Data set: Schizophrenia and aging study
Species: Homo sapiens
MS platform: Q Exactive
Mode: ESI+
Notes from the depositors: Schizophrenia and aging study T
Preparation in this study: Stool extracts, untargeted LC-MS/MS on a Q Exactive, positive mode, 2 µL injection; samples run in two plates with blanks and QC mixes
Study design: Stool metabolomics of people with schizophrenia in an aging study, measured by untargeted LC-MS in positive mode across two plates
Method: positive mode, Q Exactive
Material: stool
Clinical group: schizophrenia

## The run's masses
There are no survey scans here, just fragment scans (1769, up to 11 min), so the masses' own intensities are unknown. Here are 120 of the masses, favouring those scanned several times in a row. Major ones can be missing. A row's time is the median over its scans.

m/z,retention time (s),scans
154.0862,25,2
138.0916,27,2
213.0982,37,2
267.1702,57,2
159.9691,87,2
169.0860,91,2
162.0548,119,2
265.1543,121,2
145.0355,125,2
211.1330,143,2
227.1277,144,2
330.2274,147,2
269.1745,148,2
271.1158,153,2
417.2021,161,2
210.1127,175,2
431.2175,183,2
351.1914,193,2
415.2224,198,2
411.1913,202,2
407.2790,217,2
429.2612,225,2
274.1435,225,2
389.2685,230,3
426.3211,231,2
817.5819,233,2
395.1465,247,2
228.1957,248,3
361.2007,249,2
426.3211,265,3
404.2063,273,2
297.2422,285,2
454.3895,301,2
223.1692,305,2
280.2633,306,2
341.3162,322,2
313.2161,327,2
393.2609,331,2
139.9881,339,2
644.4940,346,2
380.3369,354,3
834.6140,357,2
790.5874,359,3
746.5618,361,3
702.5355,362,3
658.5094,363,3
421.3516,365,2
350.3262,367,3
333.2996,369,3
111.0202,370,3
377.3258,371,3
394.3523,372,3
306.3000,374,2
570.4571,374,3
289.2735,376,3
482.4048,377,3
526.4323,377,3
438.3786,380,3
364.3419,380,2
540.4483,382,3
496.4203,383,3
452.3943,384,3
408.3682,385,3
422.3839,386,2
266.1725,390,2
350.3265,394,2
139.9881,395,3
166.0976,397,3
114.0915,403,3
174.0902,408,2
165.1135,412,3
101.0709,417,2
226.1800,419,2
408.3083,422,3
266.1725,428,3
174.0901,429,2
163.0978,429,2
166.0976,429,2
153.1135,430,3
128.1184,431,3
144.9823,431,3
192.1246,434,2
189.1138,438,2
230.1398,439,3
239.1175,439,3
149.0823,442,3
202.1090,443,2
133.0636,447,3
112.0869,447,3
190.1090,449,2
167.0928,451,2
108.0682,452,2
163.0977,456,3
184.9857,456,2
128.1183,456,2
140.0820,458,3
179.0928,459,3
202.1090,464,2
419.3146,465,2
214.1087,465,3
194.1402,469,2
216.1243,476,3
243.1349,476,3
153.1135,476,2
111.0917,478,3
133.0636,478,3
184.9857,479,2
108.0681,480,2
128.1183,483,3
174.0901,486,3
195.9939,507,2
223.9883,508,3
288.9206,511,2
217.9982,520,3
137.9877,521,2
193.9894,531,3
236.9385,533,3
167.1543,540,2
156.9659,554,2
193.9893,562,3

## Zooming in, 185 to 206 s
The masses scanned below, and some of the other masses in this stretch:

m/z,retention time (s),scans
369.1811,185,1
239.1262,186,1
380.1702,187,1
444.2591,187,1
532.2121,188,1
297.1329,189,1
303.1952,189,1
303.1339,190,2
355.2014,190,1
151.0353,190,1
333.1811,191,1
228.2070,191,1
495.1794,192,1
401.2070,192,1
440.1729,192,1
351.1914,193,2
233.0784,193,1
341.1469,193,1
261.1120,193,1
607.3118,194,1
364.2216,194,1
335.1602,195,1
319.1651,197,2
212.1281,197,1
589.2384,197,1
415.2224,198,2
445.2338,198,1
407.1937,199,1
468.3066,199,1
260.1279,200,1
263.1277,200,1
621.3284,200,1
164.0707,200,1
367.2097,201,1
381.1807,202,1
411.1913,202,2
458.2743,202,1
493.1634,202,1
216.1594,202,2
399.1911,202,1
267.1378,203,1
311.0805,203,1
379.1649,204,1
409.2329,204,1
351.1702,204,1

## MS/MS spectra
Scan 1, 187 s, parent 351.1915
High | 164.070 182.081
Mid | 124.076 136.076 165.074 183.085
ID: Best ion formula, uncertain: C18H27N2O5+. This ion alone may not settle the call.
Annotated peaks:
m/z 124.076 C7H10NO+
m/z 136.076 C8H10NO+
m/z 164.070 C9H10NO2+
m/z 182.081 C9H12NO3+

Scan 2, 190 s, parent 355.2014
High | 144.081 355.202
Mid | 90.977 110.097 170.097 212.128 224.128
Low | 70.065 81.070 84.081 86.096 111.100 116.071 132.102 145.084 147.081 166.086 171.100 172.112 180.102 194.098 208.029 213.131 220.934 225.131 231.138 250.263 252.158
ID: Composition C21H27N2O3+; not identified further.
Annotated peaks:
m/z 70.065 C4H8N+
m/z 84.081 C5H10N+
m/z 86.096 C5H12N+
m/z 110.097 C7H12N+
m/z 116.071 C5H10NO2+
m/z 132.102 C6H14NO2+
m/z 144.081 C10H10N+
m/z 147.081 C10H11O+
m/z 166.086 C9H12NO2+
m/z 170.097 C12H12N+
m/z 172.112 C12H14N+
m/z 180.102 C10H14NO2+
m/z 212.128 C11H18NO3+
m/z 224.128 C12H18NO3+
m/z 231.138 C15H19O2+
m/z 355.202 C21H27N2O3+ (precursor)

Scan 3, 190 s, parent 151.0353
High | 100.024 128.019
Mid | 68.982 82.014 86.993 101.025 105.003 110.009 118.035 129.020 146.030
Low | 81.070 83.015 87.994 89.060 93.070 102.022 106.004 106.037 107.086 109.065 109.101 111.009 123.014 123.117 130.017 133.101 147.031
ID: Likely magnesium adduct ion: MgC5H7N2O2+.

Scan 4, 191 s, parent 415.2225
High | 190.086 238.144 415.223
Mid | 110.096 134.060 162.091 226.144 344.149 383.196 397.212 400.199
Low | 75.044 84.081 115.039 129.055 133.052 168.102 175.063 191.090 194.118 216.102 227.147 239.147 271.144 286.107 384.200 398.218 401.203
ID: Composition C23H31N2O5+; not identified further.
Annotated peaks:
m/z 75.044 C3H7O2+
m/z 84.081 C5H10N+
m/z 110.096 C7H12N+
m/z 115.039 C5H7O3+
m/z 129.055 C6H9O3+
m/z 134.060 C8H8NO+
m/z 162.091 C10H12NO+
m/z 168.102 C9H14NO2+
m/z 190.086 C11H12NO2+
m/z 194.118 C11H16NO2+
m/z 216.102 C13H14NO2+
m/z 226.144 C12H20NO3+
m/z 238.144 C13H20NO3+
m/z 271.144 C16H19N2O2+
m/z 286.107 C16H16NO4+
m/z 344.149 C19H22NO5+
m/z 383.196 C22H27N2O4+
m/z 397.212 C23H29N2O4+
m/z 400.199 C22H28N2O5+•
m/z 415.223 C23H31N2O5+ (precursor)

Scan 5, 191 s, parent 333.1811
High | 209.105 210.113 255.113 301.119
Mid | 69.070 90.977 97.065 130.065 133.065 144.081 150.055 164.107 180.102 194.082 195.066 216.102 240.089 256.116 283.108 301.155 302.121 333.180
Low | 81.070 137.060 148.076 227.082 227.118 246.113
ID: Losses from the precursor: CH4O to 301.155. Low-mass fragments fit 164.107 C10H14NO+, 144.081 C10H10N+, 130.065 C9H8N+, 97.065 C6H9O+, 69.070 C5H9+. Formula: undetermined. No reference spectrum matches.

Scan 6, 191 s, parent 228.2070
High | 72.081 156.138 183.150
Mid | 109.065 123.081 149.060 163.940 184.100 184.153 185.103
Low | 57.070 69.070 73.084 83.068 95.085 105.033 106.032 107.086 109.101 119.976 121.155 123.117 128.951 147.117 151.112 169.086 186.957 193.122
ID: Best ion formula, uncertain: C12H26N3O+.
Annotated peaks:
m/z 57.070 C4H9+
m/z 72.081 C4H10N+
m/z 95.085 C7H11+
m/z 105.033 C7H5O+
m/z 107.086 C8H11+
m/z 109.065 C7H9O+
m/z 123.081 C8H11O+
m/z 156.138 C9H18NO+
m/z 183.150 C10H19N2O+

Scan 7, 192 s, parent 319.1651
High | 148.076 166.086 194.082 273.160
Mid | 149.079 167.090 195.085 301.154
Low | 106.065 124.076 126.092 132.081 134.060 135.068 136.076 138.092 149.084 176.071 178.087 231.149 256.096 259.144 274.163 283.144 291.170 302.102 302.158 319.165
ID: Composition C17H23N2O4+; not identified further.
Annotated peaks:
m/z 124.076 C7H10NO+
m/z 148.076 C9H10NO+
m/z 166.086 C9H12NO2+
m/z 194.082 C10H12NO3+
m/z 231.149 C14H19N2O+
m/z 273.160 C16H21N2O2+
m/z 301.154 C17H21N2O3+
m/z 319.165 C17H23N2O4+ (precursor)

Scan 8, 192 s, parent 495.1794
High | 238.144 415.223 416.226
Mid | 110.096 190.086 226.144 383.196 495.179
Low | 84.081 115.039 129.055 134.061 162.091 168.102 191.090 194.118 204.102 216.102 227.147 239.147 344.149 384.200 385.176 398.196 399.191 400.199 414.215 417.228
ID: Losses from the precursor: SO3 to 415.223. Low-mass fragments fit 110.096 C7H12N+. Candidate ion formulas, none certain: C23H31N2O8S+, score 0.32. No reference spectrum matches.

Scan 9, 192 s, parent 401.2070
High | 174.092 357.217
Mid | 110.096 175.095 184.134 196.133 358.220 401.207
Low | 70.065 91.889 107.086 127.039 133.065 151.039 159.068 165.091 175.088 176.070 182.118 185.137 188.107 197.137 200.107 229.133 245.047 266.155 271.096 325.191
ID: Tentatively CCC1CN2CCc3c([nH]c4cccc(OC)c34)C2CC1C(C(=O)O)C(=O)OC (C22H28N2O5, [M+H]+).
Possible structures for C22H28N2O5 [M+H]+ (probability):
CCC1CN2CCc3c([nH]c4cccc(OC)c34)C2CC1C(C(=O)O)C(=O)OC: 67%
CCC1CN2C(C(=O)O)Cc3c([nH]c4cccc(OC)c34)C2CC1CC(=O)OC: 6%
none of these: 27%
Annotated peaks:
m/z 110.096 C7H12N+
m/z 165.091 C10H13O2+
m/z 174.092 C11H12NO+
m/z 184.134 C10H18NO2+
m/z 196.133 C11H18NO2+
m/z 357.217 C21H29N2O3+
m/z 401.207 C22H29N2O5+ (precursor)

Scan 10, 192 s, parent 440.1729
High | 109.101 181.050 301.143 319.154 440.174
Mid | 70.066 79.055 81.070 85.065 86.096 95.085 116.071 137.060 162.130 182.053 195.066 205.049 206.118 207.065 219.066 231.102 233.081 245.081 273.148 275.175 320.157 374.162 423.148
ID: Best ion formula, uncertain: C21H30NO7S+.
Annotated peaks:
m/z 70.066 C4H8N+
m/z 79.055 C6H7+
m/z 81.070 C6H9+
m/z 85.065 C5H9O+
m/z 86.096 C5H12N+
m/z 95.085 C7H11+
m/z 109.101 C8H13+
m/z 116.071 C5H10NO2+
m/z 137.060 C8H9O2+
m/z 162.130 C8H20NS+
m/z 181.050 C9H9O4+
m/z 195.066 C10H11O4+
m/z 205.049 C11H9O4+
m/z 206.118 C12H16NO2+
m/z 207.065 C11H11O4+
m/z 219.066 C12H11O4+
m/z 231.102 C14H15O3+
m/z 233.081 C13H13O4+
m/z 245.081 C14H13O4+
m/z 273.148 C17H21O3+
m/z 301.143 C18H21O4+
m/z 319.154 C18H23O5+
m/z 374.162 C17H28NO6S+
m/z 423.148 C21H27O7S+
m/z 440.174 C21H30NO7S+ (precursor)

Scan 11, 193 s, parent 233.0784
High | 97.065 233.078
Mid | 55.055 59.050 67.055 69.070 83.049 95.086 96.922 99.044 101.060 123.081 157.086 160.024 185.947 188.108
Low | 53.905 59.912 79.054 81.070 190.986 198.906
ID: Best ion formula, uncertain: C11H14NaO4+. This scan alone may not settle the call.
Annotated peaks:
m/z 55.055 C4H7+
m/z 59.050 C3H7O+
m/z 67.055 C5H7+
m/z 69.070 C5H9+
m/z 79.054 C6H7+
m/z 81.070 C6H9+
m/z 83.049 C5H7O+
m/z 95.086 C7H11+
m/z 97.065 C6H9O+
m/z 99.044 C5H7O2+
m/z 101.060 C5H9O2+
m/z 123.081 C8H11O+
m/z 157.086 C8H13O3+
m/z 233.078 C11H14NaO4+ (precursor)

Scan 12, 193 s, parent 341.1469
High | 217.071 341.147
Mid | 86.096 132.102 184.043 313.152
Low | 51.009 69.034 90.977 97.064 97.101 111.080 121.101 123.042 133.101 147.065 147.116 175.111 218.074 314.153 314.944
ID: Best ion formula, uncertain: C17H22N2NaO4+. This scan alone may not settle the call.
Annotated peaks:
m/z 86.096 C5H12N+
m/z 97.101 C7H13+
m/z 111.080 C7H11O+
m/z 123.042 C5H8NaO2+
m/z 132.102 C6H14NO2+
m/z 133.101 C10H13+
m/z 147.065 C6H11O4+
m/z 175.111 C12H15O+
m/z 217.071 C10H12NNaO3+•
m/z 313.152 C16H22N2NaO3+
m/z 341.147 C17H22N2NaO4+ (precursor)

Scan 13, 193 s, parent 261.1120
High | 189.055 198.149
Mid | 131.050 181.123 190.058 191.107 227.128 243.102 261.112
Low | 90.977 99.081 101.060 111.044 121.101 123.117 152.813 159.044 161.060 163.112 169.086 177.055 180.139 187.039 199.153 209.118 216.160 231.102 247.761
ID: Ion C15H17O4+, likely [M+H]+ of C15H16O4; structure open. Class: Coumarins and derivatives.
Annotated peaks:
m/z 111.044 C6H7O2+
m/z 131.050 C9H7O+
m/z 159.044 C10H7O2+
m/z 189.055 C11H9O3+
m/z 191.107 C12H15O2+
m/z 243.102 C15H15O3+
m/z 261.112 C15H17O4+ (precursor)

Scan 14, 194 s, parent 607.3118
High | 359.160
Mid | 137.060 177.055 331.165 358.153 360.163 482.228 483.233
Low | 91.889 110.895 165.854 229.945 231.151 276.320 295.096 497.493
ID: Ion C33H43N4O7+, likely [M+H]+ of C33H42N4O7; structure open. Class: Tetrapyrroles and derivatives. This scan alone may not settle the call.
Annotated peaks:
m/z 137.060 C8H9O2+
m/z 177.055 C10H9O3+
m/z 331.165 C18H23N2O4+
m/z 358.153 C19H22N2O5+•
m/z 359.160 C19H23N2O5+
m/z 482.228 C26H32N3O6+

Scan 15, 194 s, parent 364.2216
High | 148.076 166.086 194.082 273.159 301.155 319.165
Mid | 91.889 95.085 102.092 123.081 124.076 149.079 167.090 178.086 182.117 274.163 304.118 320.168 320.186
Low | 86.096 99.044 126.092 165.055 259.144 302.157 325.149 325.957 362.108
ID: Losses from the precursor: C2H7N to 319.165, C3H9NO2 to 273.159. Low-mass fragments fit 166.086 C9H12NO2+, 124.076 C7H10NO+, 123.081 C8H11O+, 102.092 C5H12NO+, 95.085 C7H11+. Formula: undetermined. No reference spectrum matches.

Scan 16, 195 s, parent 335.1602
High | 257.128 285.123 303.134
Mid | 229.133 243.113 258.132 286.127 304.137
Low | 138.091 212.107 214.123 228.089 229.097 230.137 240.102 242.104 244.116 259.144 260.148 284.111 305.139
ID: Ion C17H23N2O5+, likely [M+H]+ of C17H22N2O5; structure open.
Annotated peaks:
m/z 229.133 C14H17N2O+
m/z 243.113 C14H15N2O2+
m/z 257.128 C15H17N2O2+
m/z 259.144 C15H19N2O2+
m/z 285.123 C16H17N2O3+
m/z 303.134 C16H19N2O4+

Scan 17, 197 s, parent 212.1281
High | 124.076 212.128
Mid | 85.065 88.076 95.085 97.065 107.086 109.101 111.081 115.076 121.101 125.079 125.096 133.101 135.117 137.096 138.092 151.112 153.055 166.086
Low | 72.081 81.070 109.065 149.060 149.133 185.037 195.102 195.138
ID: Composition C11H18NO3+; not identified further.
Annotated peaks:
m/z 72.081 C4H10N+
m/z 81.070 C6H9+
m/z 85.065 C5H9O+
m/z 88.076 C4H10NO+
m/z 95.085 C7H11+
m/z 97.065 C6H9O+
m/z 107.086 C8H11+
m/z 109.065 C7H9O+
m/z 109.101 C8H13+
m/z 111.081 C7H11O+
m/z 115.076 C6H11O2+
m/z 121.101 C9H13+
m/z 124.076 C7H10NO+
m/z 125.096 C8H13O+
m/z 133.101 C10H13+
m/z 135.117 C10H15+
m/z 137.096 C9H13O+
m/z 138.092 C8H12NO+
m/z 149.060 C9H9O2+
m/z 151.112 C10H15O+
m/z 153.055 C8H9O3+
m/z 166.086 C9H12NO2+
m/z 195.102 C11H15O3+
m/z 212.128 C11H18NO3+ (precursor)

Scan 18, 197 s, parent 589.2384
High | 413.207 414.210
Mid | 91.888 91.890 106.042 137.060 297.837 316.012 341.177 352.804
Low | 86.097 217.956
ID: Losses from the precursor: C6H8O6 to 413.207. Low-mass fragments fit 137.060 C8H9O2+. Candidate ion formulas, none certain: C29H37N2O11+, score 0.20. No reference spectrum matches.

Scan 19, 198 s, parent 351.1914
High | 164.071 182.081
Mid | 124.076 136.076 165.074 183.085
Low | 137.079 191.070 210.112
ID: Best ion formula, uncertain: C18H27N2O5+. This ion alone may not settle the call.
Annotated peaks:
m/z 124.076 C7H10NO+
m/z 136.076 C8H10NO+
m/z 164.071 C9H10NO2+
m/z 182.081 C9H12NO3+

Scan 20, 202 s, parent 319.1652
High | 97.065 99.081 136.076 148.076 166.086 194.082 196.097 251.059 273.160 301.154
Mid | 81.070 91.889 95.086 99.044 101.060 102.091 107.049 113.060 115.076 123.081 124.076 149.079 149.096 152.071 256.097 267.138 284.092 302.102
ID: Ion C17H23N2O4+, likely [M+H]+ of C17H22N2O4; structure open.
Possible structures for C17H22N2O4 [M+H]+ (probability):
CCc1c(Cc2[nH]c(C(=O)O)c(C)c2CC)[nH]c(C(=O)O)c1C: 22%
none of these: 78%
Annotated peaks:
m/z 81.070 C6H9+
m/z 95.086 C7H11+
m/z 97.065 C6H9O+
m/z 99.044 C5H7O2+
m/z 99.081 C6H11O+
m/z 101.060 C5H9O2+
m/z 102.091 C5H12NO+
m/z 107.049 C7H7O+
m/z 113.060 C6H9O2+
m/z 115.076 C6H11O2+
m/z 123.081 C8H11O+
m/z 124.076 C7H10NO+
m/z 136.076 C8H10NO+
m/z 148.076 C9H10NO+
m/z 149.096 C10H13O+
m/z 152.071 C8H10NO2+
m/z 166.086 C9H12NO2+
m/z 194.082 C10H12NO3+
m/z 196.097 C10H14NO3+
m/z 256.097 C15H14NO3+
m/z 273.160 C16H21N2O2+
m/z 301.154 C17H21N2O3+

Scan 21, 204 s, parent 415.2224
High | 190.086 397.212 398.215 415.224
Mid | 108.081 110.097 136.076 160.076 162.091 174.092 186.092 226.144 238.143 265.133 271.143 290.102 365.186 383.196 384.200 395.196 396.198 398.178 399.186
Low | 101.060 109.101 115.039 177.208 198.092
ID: Composition C23H31N2O5+; not identified further.
Annotated peaks:
m/z 101.060 C5H9O2+
m/z 108.081 C7H10N+
m/z 109.101 C8H13+
m/z 110.097 C7H12N+
m/z 115.039 C5H7O3+
m/z 136.076 C8H10NO+
m/z 160.076 C10H10NO+
m/z 162.091 C10H12NO+
m/z 174.092 C11H12NO+
m/z 186.092 C12H12NO+
m/z 190.086 C11H12NO2+
m/z 198.092 C13H12NO+
m/z 226.144 C12H20NO3+
m/z 238.143 C13H20NO3+
m/z 265.133 C17H17N2O+
m/z 271.143 C16H19N2O2+
m/z 290.102 C15H16NO5+
m/z 365.186 C22H25N2O3+
m/z 383.196 C22H27N2O4+
m/z 397.212 C23H29N2O4+
m/z 415.224 C23H31N2O5+ (precursor)

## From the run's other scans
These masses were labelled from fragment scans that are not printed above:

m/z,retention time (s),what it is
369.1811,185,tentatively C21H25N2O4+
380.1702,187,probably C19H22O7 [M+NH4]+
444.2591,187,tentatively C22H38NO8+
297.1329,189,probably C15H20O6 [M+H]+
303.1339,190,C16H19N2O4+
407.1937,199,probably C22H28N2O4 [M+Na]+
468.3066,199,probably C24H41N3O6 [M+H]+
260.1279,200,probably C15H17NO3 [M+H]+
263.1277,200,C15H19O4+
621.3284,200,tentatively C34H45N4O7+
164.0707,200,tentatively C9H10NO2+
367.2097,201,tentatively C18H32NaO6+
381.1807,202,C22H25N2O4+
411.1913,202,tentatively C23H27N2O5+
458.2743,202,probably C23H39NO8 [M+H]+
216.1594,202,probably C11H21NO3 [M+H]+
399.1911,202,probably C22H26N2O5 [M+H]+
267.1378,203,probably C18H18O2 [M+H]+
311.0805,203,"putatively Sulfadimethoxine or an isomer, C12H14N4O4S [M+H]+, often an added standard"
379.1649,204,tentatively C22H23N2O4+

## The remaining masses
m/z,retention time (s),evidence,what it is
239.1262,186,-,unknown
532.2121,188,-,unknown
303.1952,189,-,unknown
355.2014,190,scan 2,C21H27N2O3+
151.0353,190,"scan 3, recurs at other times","probably a magnesium adduct ion (perhaps background, or a peak's tail)"
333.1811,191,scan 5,unknown
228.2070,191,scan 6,tentatively C12H26N3O+
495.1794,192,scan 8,unknown
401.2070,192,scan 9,"tentatively CCC1CN2CCc3c([nH]c4cccc(OC)c34)C2CC1C(C(=O)O)C(=O)OC, C22H28N2O5 [M+H]+"
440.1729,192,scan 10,tentatively C21H30NO7S+
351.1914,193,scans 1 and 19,tentatively C18H27N2O5+
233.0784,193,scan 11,tentatively C11H14NaO4+
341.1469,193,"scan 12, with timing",probably [M+Na]+ of the molecule that gives 319.1651 (C17H22N2O4)
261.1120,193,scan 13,probably C15H16O4 [M+H]+
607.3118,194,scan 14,probably C33H42N4O7 [M+H]+
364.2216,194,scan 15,unknown
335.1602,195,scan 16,probably C17H22N2O5 [M+H]+
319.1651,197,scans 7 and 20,probably C17H22N2O4 [M+H]+
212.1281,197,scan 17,C11H18NO3+
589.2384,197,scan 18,unknown
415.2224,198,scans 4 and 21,C23H31N2O5+
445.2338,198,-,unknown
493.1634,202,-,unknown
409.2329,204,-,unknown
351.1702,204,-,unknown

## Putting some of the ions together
- At 197 s, 2 masses probably come from one molecule, C17H22N2O4: 319.1651 [M+H]+ and 341.1469 [M+Na]+.